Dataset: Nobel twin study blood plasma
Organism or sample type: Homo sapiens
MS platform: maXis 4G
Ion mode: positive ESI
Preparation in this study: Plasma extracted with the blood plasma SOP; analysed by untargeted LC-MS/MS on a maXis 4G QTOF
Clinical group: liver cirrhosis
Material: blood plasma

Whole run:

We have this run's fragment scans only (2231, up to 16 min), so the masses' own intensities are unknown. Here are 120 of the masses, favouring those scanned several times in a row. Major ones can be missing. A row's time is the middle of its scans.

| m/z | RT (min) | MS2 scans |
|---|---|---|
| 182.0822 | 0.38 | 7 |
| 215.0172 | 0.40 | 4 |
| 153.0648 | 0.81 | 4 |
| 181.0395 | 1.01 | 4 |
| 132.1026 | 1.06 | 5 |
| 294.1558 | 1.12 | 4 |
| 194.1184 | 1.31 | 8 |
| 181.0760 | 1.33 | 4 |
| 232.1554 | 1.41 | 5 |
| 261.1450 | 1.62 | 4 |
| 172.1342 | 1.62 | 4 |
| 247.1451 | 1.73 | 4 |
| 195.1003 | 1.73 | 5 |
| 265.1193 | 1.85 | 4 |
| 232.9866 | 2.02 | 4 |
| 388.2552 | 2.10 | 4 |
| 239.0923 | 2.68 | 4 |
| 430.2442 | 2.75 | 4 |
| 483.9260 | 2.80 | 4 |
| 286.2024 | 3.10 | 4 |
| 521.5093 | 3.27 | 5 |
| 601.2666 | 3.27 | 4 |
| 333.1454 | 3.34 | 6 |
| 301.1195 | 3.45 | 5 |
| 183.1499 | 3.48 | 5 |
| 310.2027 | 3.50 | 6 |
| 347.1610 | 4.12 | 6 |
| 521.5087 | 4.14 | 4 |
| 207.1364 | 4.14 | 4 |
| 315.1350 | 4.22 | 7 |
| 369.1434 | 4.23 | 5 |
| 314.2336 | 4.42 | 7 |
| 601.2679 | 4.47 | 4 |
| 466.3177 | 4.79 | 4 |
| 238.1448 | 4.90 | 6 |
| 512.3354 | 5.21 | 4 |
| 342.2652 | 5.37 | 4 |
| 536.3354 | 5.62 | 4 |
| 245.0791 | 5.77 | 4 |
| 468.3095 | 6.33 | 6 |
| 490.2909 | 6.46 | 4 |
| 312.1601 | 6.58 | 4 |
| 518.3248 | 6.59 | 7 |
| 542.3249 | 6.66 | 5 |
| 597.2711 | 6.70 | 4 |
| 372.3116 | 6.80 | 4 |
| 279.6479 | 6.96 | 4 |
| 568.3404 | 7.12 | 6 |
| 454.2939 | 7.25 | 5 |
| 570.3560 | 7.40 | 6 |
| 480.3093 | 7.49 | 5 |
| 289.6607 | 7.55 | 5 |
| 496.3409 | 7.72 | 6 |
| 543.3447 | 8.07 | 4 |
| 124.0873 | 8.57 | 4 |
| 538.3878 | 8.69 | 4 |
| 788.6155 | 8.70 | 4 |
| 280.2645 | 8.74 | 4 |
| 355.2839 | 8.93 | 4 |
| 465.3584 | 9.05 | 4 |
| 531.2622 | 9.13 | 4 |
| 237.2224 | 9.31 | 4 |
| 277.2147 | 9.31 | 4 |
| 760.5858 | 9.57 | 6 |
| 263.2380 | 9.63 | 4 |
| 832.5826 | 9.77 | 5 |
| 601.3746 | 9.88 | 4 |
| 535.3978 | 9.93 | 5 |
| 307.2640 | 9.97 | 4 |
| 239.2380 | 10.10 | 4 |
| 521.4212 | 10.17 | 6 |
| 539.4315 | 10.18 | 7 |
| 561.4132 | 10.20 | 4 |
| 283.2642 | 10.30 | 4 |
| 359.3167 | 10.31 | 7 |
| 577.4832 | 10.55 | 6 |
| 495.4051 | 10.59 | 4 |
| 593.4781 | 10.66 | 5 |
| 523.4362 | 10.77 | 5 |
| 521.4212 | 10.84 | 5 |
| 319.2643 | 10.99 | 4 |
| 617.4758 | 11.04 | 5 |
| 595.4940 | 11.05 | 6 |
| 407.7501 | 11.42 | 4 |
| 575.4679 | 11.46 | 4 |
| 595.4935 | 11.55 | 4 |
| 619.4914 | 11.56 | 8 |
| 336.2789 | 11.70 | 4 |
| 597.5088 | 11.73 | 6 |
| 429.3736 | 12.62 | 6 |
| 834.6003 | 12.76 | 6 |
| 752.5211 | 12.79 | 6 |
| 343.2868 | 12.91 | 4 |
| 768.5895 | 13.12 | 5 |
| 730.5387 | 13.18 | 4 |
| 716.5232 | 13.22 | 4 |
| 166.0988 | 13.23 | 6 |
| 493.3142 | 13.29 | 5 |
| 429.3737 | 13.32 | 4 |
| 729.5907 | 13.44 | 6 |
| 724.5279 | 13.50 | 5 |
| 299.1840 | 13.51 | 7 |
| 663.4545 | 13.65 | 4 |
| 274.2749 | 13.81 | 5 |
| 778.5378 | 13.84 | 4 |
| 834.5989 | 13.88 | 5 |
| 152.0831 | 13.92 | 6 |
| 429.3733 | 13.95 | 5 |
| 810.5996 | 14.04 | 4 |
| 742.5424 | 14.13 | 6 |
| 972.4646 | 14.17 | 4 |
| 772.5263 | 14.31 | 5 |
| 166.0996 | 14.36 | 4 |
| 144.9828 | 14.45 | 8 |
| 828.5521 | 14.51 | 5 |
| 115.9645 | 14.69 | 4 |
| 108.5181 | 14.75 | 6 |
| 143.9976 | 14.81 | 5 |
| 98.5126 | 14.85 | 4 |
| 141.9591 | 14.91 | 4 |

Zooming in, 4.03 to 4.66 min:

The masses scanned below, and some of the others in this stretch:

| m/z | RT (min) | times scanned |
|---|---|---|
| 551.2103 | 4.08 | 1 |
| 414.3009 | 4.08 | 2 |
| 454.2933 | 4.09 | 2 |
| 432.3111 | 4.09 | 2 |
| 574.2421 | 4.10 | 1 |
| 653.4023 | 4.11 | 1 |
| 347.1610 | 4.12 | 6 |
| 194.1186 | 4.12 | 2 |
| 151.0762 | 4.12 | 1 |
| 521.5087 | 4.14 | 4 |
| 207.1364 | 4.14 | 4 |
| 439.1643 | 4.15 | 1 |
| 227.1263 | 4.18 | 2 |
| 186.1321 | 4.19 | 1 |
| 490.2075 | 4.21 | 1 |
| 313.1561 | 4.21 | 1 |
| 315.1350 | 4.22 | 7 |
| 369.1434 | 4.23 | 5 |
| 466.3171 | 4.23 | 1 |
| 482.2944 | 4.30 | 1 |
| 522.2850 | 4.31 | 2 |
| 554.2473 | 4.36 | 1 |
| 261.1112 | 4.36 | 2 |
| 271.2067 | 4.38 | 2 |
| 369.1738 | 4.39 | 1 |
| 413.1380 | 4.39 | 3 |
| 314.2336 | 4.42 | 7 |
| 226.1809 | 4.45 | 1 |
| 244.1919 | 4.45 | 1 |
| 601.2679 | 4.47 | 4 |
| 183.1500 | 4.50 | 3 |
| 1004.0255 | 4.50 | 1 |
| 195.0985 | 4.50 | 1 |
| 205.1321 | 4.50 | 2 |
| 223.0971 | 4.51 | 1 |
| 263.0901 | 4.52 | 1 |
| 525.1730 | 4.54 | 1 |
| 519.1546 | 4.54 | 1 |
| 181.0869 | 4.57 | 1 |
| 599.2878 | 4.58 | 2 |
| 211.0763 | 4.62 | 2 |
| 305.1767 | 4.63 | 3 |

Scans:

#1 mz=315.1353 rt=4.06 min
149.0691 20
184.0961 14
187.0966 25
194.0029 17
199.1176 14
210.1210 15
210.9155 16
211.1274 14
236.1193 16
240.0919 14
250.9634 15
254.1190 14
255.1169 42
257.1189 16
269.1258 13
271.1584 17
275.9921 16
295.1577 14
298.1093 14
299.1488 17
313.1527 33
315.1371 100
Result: Ion formula probably C17H19N2O4+. Some main peaks are unassigned, so the spectrum may be mixed.

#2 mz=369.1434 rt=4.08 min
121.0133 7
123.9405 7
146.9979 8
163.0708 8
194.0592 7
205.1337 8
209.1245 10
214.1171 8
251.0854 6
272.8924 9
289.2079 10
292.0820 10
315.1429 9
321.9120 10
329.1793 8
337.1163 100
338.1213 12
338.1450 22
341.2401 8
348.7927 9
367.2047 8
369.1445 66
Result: Ion C18H22N2NaO5+, likely [M+Na]+ of C18H22N2O5; structure open. This ion alone may not settle the call.
Assigned peaks: 121.0133 = C3H5O5+; 194.0592 = C11H9NNaO+; 205.1337 = C12H17N2O+; 337.1163 = C17H18N2NaO4+; 369.1445 = C18H22N2NaO5+ precursor

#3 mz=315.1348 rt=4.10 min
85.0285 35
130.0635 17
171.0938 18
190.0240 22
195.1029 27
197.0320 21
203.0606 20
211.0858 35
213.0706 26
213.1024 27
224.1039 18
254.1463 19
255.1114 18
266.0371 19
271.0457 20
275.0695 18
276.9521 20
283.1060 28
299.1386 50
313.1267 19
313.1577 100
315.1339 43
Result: Ion formula probably C17H19N2O4+.

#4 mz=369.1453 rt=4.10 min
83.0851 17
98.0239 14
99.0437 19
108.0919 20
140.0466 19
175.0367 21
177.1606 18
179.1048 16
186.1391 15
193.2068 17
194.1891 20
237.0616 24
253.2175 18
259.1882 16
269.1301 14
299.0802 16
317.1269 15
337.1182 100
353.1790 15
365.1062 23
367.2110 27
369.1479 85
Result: Neutral losses: CH4O to 337.1182. By mass alone: 98.0239 C4H4NO2+, 83.0851 C6H11+.

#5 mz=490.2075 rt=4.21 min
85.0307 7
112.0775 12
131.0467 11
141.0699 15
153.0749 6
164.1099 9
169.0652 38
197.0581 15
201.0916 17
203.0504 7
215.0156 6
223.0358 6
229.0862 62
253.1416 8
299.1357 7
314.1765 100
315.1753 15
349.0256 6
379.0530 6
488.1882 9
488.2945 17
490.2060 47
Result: Ion formula probably C25H32NO9+. A better scan would help confirm this.
Assigned peaks: 141.0699 = C11H9+; 169.0652 = C12H9O+; 201.0916 = C13H13O2+; 229.0862 = C14H13O3+; 299.1357 = C11H23O9+; 314.1765 = C19H24NO3+; 315.1753 = C23H23O+; 490.2060 = C25H32NO9+ precursor

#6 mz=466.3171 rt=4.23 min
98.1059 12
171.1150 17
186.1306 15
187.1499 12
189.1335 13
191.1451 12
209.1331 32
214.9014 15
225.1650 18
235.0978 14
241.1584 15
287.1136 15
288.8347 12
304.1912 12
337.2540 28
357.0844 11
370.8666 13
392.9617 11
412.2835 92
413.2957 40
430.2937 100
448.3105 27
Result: Ion C26H44NO6+, likely [M+H]+ of C26H43NO6; structure open.
Assigned peaks: 187.1499 = C14H19+; 191.1451 = C13H19O+; 209.1331 = C16H17+; 225.1650 = C17H21+; 235.0978 = C13H15O4+; 241.1584 = C17H21O+; 304.1912 = C18H26NO3+; 337.2540 = C24H33O+; 413.2957 = C26H39NO3+•; 448.3105 = C26H42NO5+

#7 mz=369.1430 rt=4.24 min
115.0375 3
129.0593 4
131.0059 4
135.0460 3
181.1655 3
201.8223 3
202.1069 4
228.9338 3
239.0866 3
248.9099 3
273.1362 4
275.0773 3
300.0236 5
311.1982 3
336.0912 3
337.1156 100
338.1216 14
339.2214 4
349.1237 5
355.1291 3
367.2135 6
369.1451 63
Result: Ion C18H22N2NaO5+, likely [M+Na]+ of C18H22N2O5; structure open. This ion alone may not settle the call.
Assigned peaks: 273.1362 = C17H18N2Na+; 337.1156 = C17H18N2NaO4+; 369.1451 = C18H22N2NaO5+ precursor

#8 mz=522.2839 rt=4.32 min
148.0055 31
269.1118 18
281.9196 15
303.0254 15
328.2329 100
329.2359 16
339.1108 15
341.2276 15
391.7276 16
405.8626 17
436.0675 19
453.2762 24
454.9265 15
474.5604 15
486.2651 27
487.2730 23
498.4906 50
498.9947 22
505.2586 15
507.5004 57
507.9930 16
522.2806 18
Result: Ion formula probably C26H45NNaO6S+. A better scan would help confirm this. Some main peaks are unassigned, so the spectrum may be mixed.

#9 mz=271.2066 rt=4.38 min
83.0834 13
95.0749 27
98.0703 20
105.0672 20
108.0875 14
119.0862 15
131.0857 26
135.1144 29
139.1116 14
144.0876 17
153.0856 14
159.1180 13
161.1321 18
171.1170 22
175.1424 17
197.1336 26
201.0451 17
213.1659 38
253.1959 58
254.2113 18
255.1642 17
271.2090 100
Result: Neutral losses: H2O to 253.1959. By mass alone: 171.1170 C13H15+, 159.1180 C12H15+, 131.0857 C10H11+, 119.0862 C9H11+.

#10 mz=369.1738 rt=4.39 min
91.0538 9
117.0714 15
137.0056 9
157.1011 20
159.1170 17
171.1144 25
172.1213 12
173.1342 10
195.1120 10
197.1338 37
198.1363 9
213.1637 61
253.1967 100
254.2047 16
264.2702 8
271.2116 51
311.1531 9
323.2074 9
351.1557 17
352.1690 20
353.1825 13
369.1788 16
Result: Ion formula C19H29O5S+; adduct and structure open.

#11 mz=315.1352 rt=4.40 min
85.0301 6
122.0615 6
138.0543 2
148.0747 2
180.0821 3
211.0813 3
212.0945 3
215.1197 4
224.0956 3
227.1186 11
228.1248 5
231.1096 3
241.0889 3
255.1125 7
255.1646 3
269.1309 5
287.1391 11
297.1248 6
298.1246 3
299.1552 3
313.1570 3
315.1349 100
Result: Ion C17H19N2O4+, likely [M+H]+ of C17H18N2O4; structure open.
Chance of each structure for C17H18N2O4 [M+H]+: C=CC1=C(C)C(=Cc2[nH]c(C=O)c(CCC(=O)O)c2C)NC1=O (0.18); C=CC1=C(C)C(=O)NC1=Cc1[nH]c(C=O)c(CCC(=O)O)c1C (0.17); something else (0.65)
Assigned peaks: 122.0615 = C7H8NO+; 180.0821 = C13H10N+; 212.0945 = C13H12N2O+•; 215.1197 = C13H15N2O+; 224.0956 = C14H12N2O+•; 227.1186 = C14H15N2O+; 255.1125 = C15H15N2O2+; 269.1309 = C16H17N2O2+; 287.1391 = C16H19N2O3+; 297.1248 = C17H17N2O3+; 315.1349 = C17H19N2O4+ precursor

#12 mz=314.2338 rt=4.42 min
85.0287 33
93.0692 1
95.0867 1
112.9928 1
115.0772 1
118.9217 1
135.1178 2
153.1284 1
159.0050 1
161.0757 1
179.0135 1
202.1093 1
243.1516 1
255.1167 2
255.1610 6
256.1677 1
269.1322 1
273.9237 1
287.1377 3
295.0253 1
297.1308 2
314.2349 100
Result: Ion formula C17H32NO4+; adduct and structure open.
Assigned peaks: 85.0287 = C4H5O2+; 95.0867 = C7H11+; 135.1178 = C10H15+; 153.1284 = C10H17O+; 255.1610 = C14H23O4+; 314.2349 = C17H32NO4+ precursor

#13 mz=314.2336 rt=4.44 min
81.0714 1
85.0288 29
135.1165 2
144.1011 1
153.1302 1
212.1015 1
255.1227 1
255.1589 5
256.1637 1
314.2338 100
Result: Lipid: CAR 10:1 (C17H31NO4, [M+H]+). Double-bond position and branching are not determined.
Assigned peaks: 85.0288 = C4H5O2+; 135.1165 = C10H15+; 255.1589 = C14H23O4+; 314.2338 = C17H32NO4+ precursor

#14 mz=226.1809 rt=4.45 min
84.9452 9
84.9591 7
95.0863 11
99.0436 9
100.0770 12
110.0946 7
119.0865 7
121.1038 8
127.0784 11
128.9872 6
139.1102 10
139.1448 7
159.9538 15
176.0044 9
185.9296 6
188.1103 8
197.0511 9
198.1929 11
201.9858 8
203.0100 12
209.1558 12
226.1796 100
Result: Ion formula probably C13H24NO2+.

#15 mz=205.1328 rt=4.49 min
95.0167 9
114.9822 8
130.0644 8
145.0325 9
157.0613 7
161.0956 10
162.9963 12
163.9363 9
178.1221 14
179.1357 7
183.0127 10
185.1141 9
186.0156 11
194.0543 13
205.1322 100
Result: Ion formula probably C10H18N2NaO+. This ion alone may not settle the call.

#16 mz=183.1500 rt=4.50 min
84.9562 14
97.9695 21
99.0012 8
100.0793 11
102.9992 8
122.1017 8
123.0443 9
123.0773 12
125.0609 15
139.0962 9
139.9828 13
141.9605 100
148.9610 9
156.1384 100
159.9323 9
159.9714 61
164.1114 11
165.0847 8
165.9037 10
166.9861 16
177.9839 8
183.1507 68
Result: Ion formula probably C10H19N2O+. Some main peaks are unassigned, so the spectrum may be mixed.

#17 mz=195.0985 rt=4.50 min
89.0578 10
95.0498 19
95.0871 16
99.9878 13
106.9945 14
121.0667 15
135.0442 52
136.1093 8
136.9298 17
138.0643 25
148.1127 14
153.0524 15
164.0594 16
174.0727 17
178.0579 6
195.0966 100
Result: Neutral losses: C3H6 to 153.0524.

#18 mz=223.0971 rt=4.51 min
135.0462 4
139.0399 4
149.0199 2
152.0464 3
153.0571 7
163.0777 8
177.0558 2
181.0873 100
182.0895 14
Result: Ion formula C12H15O4+; adduct and structure open. A better scan would help confirm this.
Assigned peaks: 139.0399 = C7H7O3+; 181.0873 = C10H13O3+

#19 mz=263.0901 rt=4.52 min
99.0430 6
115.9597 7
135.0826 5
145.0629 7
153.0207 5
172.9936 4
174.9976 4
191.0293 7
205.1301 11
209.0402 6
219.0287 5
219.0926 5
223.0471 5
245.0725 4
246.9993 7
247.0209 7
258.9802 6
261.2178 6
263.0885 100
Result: Ion formula probably C12H16NaO5+. This ion alone may not settle the call.

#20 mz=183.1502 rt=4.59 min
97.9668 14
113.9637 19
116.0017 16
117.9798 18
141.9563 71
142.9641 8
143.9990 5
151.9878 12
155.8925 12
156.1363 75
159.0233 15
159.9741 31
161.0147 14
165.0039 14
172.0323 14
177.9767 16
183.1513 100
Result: Ion formula C10H19N2O+; adduct and structure open. A better scan would help confirm this. Some main peaks are unassigned, so the spectrum may be mixed.

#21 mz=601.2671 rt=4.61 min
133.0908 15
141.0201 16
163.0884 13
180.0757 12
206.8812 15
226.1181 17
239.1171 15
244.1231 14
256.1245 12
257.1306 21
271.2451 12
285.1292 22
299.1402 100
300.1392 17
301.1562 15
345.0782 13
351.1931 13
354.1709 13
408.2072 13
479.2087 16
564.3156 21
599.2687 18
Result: Ion formula probably C33H37N4O7+. A better scan would help confirm this.
Assigned peaks: 163.0884 = C9H11N2O+; 226.1181 = C10H16N3O3+; 239.1171 = C12H17NO4+•; 244.1231 = C14H16N2O2+•; 256.1245 = C20H16+•; 257.1306 = C15H17N2O2+; 285.1292 = C21H17O+; 299.1402 = C17H19N2O3+; 300.1392 = C21H18NO+; 301.1562 = C17H21N2O3+; 345.0782 = C21H13O5+; 351.1931 = C18H27N2O5+; 354.1709 = C21H24NO4+; 408.2072 = C27H26N3O+

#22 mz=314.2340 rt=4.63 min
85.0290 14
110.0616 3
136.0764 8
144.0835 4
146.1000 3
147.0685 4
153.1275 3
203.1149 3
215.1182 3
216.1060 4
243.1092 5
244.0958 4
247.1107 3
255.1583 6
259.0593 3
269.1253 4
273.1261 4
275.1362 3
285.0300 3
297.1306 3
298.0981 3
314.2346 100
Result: Ion formula probably C17H32NO4+.

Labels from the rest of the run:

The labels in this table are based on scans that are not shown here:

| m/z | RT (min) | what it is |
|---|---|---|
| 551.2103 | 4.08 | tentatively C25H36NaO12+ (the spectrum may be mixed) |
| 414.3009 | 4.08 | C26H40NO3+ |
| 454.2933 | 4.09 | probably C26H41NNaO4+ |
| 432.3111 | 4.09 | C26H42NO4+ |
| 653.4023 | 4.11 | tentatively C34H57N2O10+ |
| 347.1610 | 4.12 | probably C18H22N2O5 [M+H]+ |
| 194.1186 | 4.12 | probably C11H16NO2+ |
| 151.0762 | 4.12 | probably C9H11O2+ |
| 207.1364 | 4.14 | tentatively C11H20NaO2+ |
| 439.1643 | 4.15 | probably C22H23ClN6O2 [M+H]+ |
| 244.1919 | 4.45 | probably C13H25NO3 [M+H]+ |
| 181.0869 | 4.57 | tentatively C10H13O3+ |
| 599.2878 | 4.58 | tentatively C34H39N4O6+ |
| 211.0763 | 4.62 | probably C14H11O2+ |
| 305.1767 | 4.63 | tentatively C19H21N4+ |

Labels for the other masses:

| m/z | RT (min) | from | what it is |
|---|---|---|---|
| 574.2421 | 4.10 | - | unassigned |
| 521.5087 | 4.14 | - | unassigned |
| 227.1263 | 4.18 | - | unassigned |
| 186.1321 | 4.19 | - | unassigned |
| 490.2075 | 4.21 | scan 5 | tentatively C25H32NO9+ |
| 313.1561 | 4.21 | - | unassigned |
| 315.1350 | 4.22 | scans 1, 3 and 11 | probably C17H18N2O4 [M+H]+ |
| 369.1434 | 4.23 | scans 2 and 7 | probably C18H22N2O5 [M+Na]+ |
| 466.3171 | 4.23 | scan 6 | probably C26H43NO6 [M+H]+ |
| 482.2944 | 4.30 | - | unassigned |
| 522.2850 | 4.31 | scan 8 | tentatively C26H45NNaO6S+ (the spectrum may be mixed) |
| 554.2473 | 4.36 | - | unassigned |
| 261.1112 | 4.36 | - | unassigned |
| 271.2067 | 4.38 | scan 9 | unassigned |
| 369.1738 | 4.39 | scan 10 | probably C19H29O5S+ |
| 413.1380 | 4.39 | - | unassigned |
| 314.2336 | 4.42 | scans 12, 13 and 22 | CAR 10:1, C17H31NO4 [M+H]+ |
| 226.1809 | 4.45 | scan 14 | tentatively C13H24NO2+ |
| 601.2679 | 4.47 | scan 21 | tentatively C33H37N4O7+ |
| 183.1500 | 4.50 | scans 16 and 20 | tentatively C10H19N2O+ (the spectrum may be mixed) |
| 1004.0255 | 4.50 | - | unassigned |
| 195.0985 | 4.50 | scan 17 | unassigned |
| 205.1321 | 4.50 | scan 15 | tentatively C10H18N2NaO+ |
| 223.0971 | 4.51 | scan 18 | probably C12H15O4+ |
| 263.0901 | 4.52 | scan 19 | tentatively C12H16NaO5+ |
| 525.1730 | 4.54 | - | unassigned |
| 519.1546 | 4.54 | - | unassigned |